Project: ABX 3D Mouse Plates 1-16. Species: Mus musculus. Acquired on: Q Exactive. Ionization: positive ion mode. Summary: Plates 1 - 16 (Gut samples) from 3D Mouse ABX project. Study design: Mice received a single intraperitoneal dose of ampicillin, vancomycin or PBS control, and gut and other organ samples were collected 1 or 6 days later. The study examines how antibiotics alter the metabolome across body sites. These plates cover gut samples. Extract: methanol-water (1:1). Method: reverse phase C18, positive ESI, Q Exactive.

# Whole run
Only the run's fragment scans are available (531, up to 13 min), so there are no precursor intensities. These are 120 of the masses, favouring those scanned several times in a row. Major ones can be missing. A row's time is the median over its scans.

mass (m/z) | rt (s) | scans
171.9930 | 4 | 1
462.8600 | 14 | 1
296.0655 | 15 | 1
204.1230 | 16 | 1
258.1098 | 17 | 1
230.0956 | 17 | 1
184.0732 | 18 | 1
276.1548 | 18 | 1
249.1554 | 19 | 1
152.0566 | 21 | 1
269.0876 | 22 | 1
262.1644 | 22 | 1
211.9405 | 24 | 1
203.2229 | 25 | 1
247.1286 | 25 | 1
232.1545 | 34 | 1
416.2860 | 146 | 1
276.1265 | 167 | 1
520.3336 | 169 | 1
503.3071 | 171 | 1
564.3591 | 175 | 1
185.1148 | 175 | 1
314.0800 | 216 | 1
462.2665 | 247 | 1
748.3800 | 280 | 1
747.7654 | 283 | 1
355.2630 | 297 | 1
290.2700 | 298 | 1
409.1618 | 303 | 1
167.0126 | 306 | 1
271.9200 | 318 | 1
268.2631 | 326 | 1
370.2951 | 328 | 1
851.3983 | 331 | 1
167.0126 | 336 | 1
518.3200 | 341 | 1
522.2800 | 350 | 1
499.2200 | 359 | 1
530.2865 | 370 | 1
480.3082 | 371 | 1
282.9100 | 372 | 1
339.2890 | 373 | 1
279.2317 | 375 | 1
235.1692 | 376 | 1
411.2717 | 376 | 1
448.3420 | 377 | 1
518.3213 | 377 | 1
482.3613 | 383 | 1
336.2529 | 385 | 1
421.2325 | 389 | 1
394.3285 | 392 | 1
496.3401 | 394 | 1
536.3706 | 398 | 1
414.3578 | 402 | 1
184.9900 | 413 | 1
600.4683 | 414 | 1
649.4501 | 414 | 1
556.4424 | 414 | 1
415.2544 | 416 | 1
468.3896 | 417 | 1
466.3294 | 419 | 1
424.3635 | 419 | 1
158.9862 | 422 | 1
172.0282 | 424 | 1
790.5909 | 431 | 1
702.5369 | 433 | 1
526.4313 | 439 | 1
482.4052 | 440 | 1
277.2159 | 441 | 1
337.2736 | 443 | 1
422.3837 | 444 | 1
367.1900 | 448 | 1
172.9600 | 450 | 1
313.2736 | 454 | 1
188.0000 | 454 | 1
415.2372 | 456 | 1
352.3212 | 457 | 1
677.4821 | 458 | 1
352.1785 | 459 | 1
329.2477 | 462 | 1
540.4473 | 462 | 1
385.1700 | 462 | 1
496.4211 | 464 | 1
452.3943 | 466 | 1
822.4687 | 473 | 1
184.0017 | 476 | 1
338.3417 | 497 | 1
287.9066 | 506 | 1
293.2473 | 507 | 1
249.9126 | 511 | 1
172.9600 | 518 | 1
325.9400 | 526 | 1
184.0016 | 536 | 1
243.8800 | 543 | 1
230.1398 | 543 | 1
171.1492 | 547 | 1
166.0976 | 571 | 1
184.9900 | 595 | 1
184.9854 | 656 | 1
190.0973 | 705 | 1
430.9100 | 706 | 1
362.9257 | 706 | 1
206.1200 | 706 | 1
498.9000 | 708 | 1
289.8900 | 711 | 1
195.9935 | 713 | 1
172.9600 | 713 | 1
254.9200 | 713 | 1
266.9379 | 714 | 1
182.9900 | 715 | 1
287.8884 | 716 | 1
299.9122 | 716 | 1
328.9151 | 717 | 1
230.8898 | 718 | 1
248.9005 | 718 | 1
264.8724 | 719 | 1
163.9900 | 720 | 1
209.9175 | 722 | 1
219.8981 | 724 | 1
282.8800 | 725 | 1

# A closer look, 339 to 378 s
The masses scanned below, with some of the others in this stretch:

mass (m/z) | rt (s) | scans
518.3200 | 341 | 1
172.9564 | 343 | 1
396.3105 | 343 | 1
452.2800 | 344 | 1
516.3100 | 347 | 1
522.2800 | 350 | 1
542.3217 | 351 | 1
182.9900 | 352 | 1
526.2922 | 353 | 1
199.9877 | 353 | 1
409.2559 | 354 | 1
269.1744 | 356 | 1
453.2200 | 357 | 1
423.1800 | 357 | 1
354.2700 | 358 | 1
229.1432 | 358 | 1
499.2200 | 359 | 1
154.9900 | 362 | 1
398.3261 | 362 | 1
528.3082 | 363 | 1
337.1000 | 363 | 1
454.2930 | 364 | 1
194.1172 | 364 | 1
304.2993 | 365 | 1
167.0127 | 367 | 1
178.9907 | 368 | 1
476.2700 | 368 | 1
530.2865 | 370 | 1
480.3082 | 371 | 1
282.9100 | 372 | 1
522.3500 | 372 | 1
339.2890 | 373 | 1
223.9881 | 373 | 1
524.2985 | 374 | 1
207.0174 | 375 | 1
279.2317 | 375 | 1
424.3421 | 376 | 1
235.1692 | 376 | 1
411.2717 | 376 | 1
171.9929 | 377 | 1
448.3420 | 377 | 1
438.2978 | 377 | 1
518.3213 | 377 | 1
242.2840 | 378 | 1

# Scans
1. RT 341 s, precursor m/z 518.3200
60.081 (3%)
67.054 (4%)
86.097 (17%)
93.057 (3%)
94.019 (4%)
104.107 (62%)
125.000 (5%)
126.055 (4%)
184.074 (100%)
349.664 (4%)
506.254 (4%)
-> Composition C24H50NNaO7P+; not identified further. (p = 0.93). Class: Glycerophospholipids. This ion alone may not settle the call.
Fragment ions: 86.097 C5H12N+ | 104.107 C5H14NO+

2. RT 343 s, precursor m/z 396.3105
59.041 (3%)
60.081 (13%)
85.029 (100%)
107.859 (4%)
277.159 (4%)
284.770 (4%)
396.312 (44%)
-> Composition C23H42NO4+; not identified further. (p = 0.98). Class: Fatty Acyls.
Fragment ions: 60.081 C3H10N+ | 85.029 C4H5O2+ | 396.312 C23H42NO4+ precursor

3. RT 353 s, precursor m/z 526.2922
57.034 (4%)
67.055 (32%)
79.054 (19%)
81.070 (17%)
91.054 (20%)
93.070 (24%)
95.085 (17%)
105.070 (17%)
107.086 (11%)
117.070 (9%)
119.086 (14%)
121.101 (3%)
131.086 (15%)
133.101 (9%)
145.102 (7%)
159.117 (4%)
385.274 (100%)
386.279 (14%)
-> LPE 22:6, C27H44NO7P, [M+H]+; lysophosphatidylethanolamine by its class-specific fragments. Double-bond position and branching are not determined.
Fragment ions: 57.034 C3H5O+ | 67.055 C5H7+ | 79.054 C6H7+ | 81.070 C6H9+ | 91.054 C7H7+ | 93.070 C7H9+ | 95.085 C7H11+ | 105.070 C8H9+ | 107.086 C8H11+ | 117.070 C9H9+ | 119.086 C9H11+ | 131.086 C10H11+ | 133.101 C10H13+ | 145.102 C11H13+ | 385.274 C25H37O3+

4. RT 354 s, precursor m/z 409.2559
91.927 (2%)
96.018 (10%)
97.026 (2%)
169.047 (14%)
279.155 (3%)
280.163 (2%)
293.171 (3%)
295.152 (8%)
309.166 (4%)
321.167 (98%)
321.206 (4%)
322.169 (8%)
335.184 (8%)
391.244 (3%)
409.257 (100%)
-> Ion C21H38NaO6+, likely [M+Na]+ of C21H38O6; structure open. A better scan would help confirm this. (p = 0.72).
Fragment ions: 169.047 C6H10NaO4+ | 295.152 C14H24NaO5+ | 321.167 C16H26NaO5+ (loss of C5H12O) | 321.206 C19H29O4+ | 335.184 C17H28NaO5+ (loss of C4H10O) | 409.257 C21H38NaO6+ precursor

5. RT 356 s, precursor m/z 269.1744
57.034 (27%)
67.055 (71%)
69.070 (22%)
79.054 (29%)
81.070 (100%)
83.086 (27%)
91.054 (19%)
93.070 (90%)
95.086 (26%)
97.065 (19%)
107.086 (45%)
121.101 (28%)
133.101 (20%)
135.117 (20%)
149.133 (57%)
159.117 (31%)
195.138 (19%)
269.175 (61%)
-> Composition C15H25O4+; not identified further. (p = 1.00).
Fragment ions: 57.034 C3H5O+ | 67.055 C5H7+ | 69.070 C5H9+ | 79.054 C6H7+ | 81.070 C6H9+ | 83.086 C6H11+ | 91.054 C7H7+ | 93.070 C7H9+ | 95.086 C7H11+ | 97.065 C6H9O+ | 107.086 C8H11+ | 121.101 C9H13+ | 133.101 C10H13+ | 135.117 C10H15+ | 149.133 C11H17+ | 159.117 C12H15+ | 195.138 C12H19O2+ (loss of C3H6O2) | 269.175 C15H25O4+ precursor

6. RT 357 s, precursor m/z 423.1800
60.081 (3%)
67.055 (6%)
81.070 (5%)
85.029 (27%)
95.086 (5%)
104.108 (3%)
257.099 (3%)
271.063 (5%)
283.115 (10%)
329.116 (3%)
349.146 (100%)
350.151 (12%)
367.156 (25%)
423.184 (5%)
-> Low-mass fragments fit 85.029 C4H5O2+, 67.055 C5H7+. No confident formula. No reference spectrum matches.

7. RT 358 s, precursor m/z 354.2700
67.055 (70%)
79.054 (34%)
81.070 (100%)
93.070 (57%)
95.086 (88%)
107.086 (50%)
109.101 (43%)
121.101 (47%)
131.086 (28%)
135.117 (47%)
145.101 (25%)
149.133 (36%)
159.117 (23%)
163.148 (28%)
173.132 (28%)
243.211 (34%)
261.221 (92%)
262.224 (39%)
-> Low-mass fragments fit 149.133 C11H17+, 145.101 C11H13+, 135.117 C10H15+, 131.086 C10H11+, 121.101 C9H13+, 109.101 C8H13+, 107.086 C8H11+, 95.086 C7H11+, 93.070 C7H9+, 81.070 C6H9+, 79.054 C6H7+, 67.055 C5H7+. No confident formula. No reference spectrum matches.

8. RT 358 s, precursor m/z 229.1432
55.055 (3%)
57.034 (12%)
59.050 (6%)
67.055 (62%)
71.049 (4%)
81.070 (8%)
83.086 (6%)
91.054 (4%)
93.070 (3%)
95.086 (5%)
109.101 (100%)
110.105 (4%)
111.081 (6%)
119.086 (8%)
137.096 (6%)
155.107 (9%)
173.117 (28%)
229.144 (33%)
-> Ion C12H21O4+, likely [M+H]+ of C12H20O4; structure open. (p = 0.96).
Fragment ions: 57.034 C3H5O+ | 59.050 C3H7O+ | 67.055 C5H7+ | 81.070 C6H9+ | 83.086 C6H11+ | 91.054 C7H7+ | 95.086 C7H11+ | 109.101 C8H13+ | 111.081 C7H11O+ | 119.086 C9H11+ | 137.096 C9H13O+ (loss of C3H8O3) | 155.107 C9H15O2+ (loss of C3H6O2) | 173.117 C9H17O3+ (loss of C3H4O) | 229.144 C12H21O4+ precursor

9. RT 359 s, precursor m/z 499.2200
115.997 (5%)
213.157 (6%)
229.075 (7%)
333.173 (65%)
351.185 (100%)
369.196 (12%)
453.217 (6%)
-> Formula candidates: C28H32N2NaO5+ 0.17. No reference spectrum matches.

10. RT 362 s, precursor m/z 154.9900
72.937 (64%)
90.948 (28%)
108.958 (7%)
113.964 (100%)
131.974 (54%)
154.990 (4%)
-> Reads as inorganic or metal-containing ion. (p = 0.80)

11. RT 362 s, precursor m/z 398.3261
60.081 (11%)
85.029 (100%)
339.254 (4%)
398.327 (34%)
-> Composition C23H44NO4+; not identified further. (p = 1.00). Class: Fatty Acyls.
Fragment ions: 60.081 C3H10N+ | 85.029 C4H5O2+ | 339.254 C20H35O4+ (loss of C3H9N) | 398.327 C23H44NO4+ precursor

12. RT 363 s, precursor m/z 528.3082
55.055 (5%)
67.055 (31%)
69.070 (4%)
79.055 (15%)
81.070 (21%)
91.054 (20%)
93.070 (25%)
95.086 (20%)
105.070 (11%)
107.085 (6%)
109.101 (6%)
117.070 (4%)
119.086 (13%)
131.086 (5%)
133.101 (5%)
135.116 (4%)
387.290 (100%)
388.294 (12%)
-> [M+H]+ of LPE 22:5, C27H46NO7P (rule-based lipid annotation).
Fragment ions: 55.055 C4H7+ | 67.055 C5H7+ | 79.055 C6H7+ | 81.070 C6H9+ | 91.054 C7H7+ | 93.070 C7H9+ | 95.086 C7H11+ | 105.070 C8H9+ | 107.085 C8H11+ | 109.101 C8H13+ | 119.086 C9H11+ | 131.086 C10H11+ | 133.101 C10H13+ | 387.290 C25H39O3+

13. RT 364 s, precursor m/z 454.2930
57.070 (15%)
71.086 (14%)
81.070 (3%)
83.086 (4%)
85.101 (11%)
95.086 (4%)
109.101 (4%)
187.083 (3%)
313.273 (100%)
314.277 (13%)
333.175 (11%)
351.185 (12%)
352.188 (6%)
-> Lipid: LPE 16:0 (C21H44NO7P, [M+H]+). Branching and the place of the chain on the backbone are not determined.
Fragment ions: 57.070 C4H9+ | 71.086 C5H11+ | 83.086 C6H11+ | 85.101 C6H13+ | 95.086 C7H11+ | 313.273 C19H37O3+

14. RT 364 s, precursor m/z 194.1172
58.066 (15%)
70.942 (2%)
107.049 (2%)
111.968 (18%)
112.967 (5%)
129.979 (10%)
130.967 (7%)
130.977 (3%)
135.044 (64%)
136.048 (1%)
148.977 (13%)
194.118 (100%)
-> Ion C11H16NO2+, likely [M]+ of C11H16NO2; structure open. (p = 0.74).
Fragment ions: 58.066 C3H8N+ | 135.044 C8H7O2+ (loss of C3H9N) | 194.118 C11H16NO2+ precursor
Possible structures for C11H16NO2 [M]+ (probability): 0.51 (4-carboxyphenyl)methyl-trimethylazanium, C[N+](C)(C)Cc1ccc(C(=O)O)cc1 | 0.49 other

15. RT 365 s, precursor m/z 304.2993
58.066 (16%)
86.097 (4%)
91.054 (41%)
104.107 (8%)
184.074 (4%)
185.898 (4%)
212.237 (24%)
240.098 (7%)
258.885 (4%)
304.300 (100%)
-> [M]+ of C21H38N: Benzododecinium, CCCCCCCCCCCC[N+](C)(C)Cc1ccccc1, or an isomer much like it. (p = 0.93). Class: Benzene and substituted derivatives.
Fragment ions: 58.066 C3H8N+ | 86.097 C5H12N+ | 91.054 C7H7+ | 212.237 C14H30N+ (loss of C7H8) | 304.300 C21H38N+ precursor

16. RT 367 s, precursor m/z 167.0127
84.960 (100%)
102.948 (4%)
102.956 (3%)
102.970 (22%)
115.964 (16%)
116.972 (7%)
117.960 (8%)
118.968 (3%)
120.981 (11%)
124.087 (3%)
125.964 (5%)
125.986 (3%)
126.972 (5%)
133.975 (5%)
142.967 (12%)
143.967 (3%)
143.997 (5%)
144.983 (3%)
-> Reads as inorganic or metal-containing ion. (p = 0.80)

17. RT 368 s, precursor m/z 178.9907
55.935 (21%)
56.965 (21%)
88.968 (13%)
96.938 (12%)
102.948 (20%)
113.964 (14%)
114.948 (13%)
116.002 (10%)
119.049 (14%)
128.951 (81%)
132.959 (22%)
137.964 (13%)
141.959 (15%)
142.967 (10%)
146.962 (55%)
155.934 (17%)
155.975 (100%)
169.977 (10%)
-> Reads as inorganic or metal-containing ion. (p = 0.80)

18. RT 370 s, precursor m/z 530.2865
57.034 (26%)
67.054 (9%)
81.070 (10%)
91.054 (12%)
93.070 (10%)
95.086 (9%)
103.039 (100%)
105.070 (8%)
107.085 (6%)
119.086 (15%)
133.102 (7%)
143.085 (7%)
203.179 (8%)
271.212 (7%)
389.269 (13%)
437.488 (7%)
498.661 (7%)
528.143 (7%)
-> Composition C26H45NO8P+; not identified further. (p = 0.97). Class: Glycerophospholipids.
Fragment ions: 57.034 C3H5O+ | 67.054 C5H7+ | 81.070 C6H9+ | 91.054 C7H7+ | 93.070 C7H9+ | 95.086 C7H11+ | 103.039 C4H7O3+ | 105.070 C8H9+ | 107.085 C8H11+ | 119.086 C9H11+ | 133.102 C10H13+ | 143.085 C11H11+ | 203.179 C15H23+ | 389.269 C24H37O4+

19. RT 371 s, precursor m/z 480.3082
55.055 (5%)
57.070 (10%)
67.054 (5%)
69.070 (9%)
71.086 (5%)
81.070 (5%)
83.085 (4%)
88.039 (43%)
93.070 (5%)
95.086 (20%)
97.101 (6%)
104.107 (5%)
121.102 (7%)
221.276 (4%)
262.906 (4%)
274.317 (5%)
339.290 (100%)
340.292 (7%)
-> Lipid: LPE 18:1 (C23H46NO7P, [M+H]+). The chain is known only by its carbons and double bonds.
Fragment ions: 55.055 C4H7+ | 57.070 C4H9+ | 67.054 C5H7+ | 69.070 C5H9+ | 71.086 C5H11+ | 81.070 C6H9+ | 83.085 C6H11+ | 88.039 C3H6NO2+ | 93.070 C7H9+ | 95.086 C7H11+ | 97.101 C7H13+ | 121.102 C9H13+ | 339.290 C21H39O3+

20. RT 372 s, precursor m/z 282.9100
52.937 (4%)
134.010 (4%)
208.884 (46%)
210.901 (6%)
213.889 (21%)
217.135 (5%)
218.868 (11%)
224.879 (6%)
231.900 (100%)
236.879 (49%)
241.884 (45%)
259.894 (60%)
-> Reads as inorganic or metal-containing ion. (p = 0.80)

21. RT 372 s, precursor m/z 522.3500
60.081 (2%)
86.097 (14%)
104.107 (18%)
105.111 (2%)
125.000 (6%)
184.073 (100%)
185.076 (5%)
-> Low-mass fragments fit 104.107 C5H14NO+, 86.097 C5H12N+. No confident formula. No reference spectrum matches.

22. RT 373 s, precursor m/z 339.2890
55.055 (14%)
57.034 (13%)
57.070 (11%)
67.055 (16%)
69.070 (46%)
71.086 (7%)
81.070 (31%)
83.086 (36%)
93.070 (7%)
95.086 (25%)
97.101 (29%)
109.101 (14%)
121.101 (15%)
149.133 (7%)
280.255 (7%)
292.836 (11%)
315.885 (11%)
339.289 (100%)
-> Composition C21H39O3+; not identified further. (p = 1.00). Class: Glycerolipids.
Fragment ions: 55.055 C4H7+ | 57.034 C3H5O+ | 57.070 C4H9+ | 67.055 C5H7+ | 69.070 C5H9+ | 71.086 C5H11+ | 81.070 C6H9+ | 83.086 C6H11+ | 93.070 C7H9+ | 95.086 C7H11+ | 97.101 C7H13+ | 109.101 C8H13+ | 121.101 C9H13+ | 149.133 C11H17+ | 339.289 C21H39O3+ precursor

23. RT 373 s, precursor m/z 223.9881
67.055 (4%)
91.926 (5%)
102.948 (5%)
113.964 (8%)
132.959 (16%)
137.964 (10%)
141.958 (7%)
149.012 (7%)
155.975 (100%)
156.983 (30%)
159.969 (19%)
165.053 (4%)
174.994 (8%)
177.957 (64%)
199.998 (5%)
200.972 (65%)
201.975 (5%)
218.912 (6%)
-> Reads as inorganic or metal-containing ion. (p = 0.80)

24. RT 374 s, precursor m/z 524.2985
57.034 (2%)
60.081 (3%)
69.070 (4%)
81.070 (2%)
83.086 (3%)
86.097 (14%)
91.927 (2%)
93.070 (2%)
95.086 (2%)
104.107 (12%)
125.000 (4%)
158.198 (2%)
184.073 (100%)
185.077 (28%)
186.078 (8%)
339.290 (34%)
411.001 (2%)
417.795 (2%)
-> Tentatively the lipid PC 16:1;O (C24H46NO9P, [M+H]+). (p = 0.68).
Fragment ions: 86.097 C5H12N+ | 104.107 C5H14NO+ | 184.073 C5H15NO4P+ | 339.290 C21H39O3+

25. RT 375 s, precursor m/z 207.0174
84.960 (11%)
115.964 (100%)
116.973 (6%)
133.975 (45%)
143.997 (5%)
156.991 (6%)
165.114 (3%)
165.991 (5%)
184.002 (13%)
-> Reads as inorganic or metal-containing ion. (p = 0.80)

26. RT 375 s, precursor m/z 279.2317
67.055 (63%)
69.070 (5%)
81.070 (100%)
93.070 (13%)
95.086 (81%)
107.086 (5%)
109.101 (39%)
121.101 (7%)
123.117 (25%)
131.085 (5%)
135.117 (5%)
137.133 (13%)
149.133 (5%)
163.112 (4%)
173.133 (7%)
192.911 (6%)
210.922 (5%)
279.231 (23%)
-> Composition C18H31O2+; not identified further. (p = 1.00). Class: Fatty Acyls.
Fragment ions: 67.055 C5H7+ | 69.070 C5H9+ | 81.070 C6H9+ | 93.070 C7H9+ | 95.086 C7H11+ | 107.086 C8H11+ | 109.101 C8H13+ | 121.101 C9H13+ | 123.117 C9H15+ | 131.085 C10H11+ | 135.117 C10H15+ | 137.133 C10H17+ | 149.133 C11H17+ | 163.112 C11H15O+ | 279.231 C18H31O2+ precursor

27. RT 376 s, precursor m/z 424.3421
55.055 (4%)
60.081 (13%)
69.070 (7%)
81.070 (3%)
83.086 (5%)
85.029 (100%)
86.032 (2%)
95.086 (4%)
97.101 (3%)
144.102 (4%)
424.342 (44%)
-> Composition C25H46NO4+; not identified further. (p = 1.00). Class: Fatty Acyls.
Fragment ions: 60.081 C3H10N+ | 69.070 C5H9+ | 83.086 C6H11+ | 85.029 C4H5O2+ | 144.102 C7H14NO2+ | 424.342 C25H46NO4+ precursor

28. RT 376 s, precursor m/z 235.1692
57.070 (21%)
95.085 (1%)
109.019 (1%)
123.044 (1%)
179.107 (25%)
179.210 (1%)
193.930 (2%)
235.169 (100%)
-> Likely 3,5-Ditert-butyl-4-hydroxybenzaldehyde, CC(C)(C)c1cc(C=O)cc(C(C)(C)C)c1O (C15H22O2, [M+H]+). (p = 0.88).
Fragment ions: 57.070 C4H9+ (piece *C(C)(C)C) | 95.085 C7H11+ | 123.044 C7H7O2+ | 179.107 C11H15O2+ (piece *c1cc(C=O)cc(C(C)(C)C)c1O) | 235.169 C15H23O2+ precursor
Possible structures for C15H22O2 [M+H]+ (probability): 0.88 3,5-Ditert-butyl-4-hydroxybenzaldehyde, CC(C)(C)c1cc(C=O)cc(C(C)(C)C)c1O | 0.06 3,5-Di-tert-butylsalicylaldehyde, CC(C)(C)c1cc(C=O)c(O)c(C(C)(C)C)c1 | 0.06 other

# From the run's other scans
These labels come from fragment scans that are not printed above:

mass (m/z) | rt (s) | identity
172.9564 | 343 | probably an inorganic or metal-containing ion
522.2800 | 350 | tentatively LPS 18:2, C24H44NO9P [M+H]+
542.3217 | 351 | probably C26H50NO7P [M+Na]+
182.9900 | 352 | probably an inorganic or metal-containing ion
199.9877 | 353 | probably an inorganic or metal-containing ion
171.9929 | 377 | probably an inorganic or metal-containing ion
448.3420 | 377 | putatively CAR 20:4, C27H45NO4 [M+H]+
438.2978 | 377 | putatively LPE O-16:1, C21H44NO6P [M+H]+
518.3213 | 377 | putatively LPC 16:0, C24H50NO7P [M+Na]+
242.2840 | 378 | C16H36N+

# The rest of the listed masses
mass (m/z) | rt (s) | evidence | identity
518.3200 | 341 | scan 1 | probably C24H50NNaO7P+
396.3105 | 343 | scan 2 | C23H42NO4+
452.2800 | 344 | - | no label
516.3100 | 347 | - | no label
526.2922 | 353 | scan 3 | LPE 22:6, C27H44NO7P [M+H]+
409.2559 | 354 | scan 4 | probably C21H38O6 [M+Na]+
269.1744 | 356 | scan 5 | C15H25O4+
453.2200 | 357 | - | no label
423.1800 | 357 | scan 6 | no label
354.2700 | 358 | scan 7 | no label
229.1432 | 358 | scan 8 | probably C12H20O4 [M+H]+
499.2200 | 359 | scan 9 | no label
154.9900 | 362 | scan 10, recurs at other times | probably an inorganic or metal-containing ion (perhaps background, or a peak's tail)
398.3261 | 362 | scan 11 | C23H44NO4+
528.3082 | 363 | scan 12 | LPE 22:5, C27H46NO7P [M+H]+
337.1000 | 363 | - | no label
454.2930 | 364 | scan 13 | LPE 16:0, C21H44NO7P [M+H]+
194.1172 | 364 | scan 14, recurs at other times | probably C11H16NO2 [M]+ (perhaps background, or a peak's tail)
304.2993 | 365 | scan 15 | Benzododecinium or an isomer, C21H38N [M]+, usually a lab contaminant
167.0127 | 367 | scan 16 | probably an inorganic or metal-containing ion
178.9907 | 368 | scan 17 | probably an inorganic or metal-containing ion
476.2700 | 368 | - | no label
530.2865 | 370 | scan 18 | C26H45NO8P+
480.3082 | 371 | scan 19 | LPE 18:1, C23H46NO7P [M+H]+
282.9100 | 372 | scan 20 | probably an inorganic or metal-containing ion
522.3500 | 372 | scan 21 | no label
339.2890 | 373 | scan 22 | C21H39O3+
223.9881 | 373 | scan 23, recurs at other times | probably an inorganic or metal-containing ion (perhaps background, or a peak's tail)
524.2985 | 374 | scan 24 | tentatively PC 16:1;O, C24H46NO9P [M+H]+
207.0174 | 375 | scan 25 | probably an inorganic or metal-containing ion
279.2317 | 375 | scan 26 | C18H31O2+
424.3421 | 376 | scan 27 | C25H46NO4+
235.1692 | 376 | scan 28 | likely 3,5-Ditert-butyl-4-hydroxybenzaldehyde, C15H22O2 [M+H]+, usually a lab contaminant
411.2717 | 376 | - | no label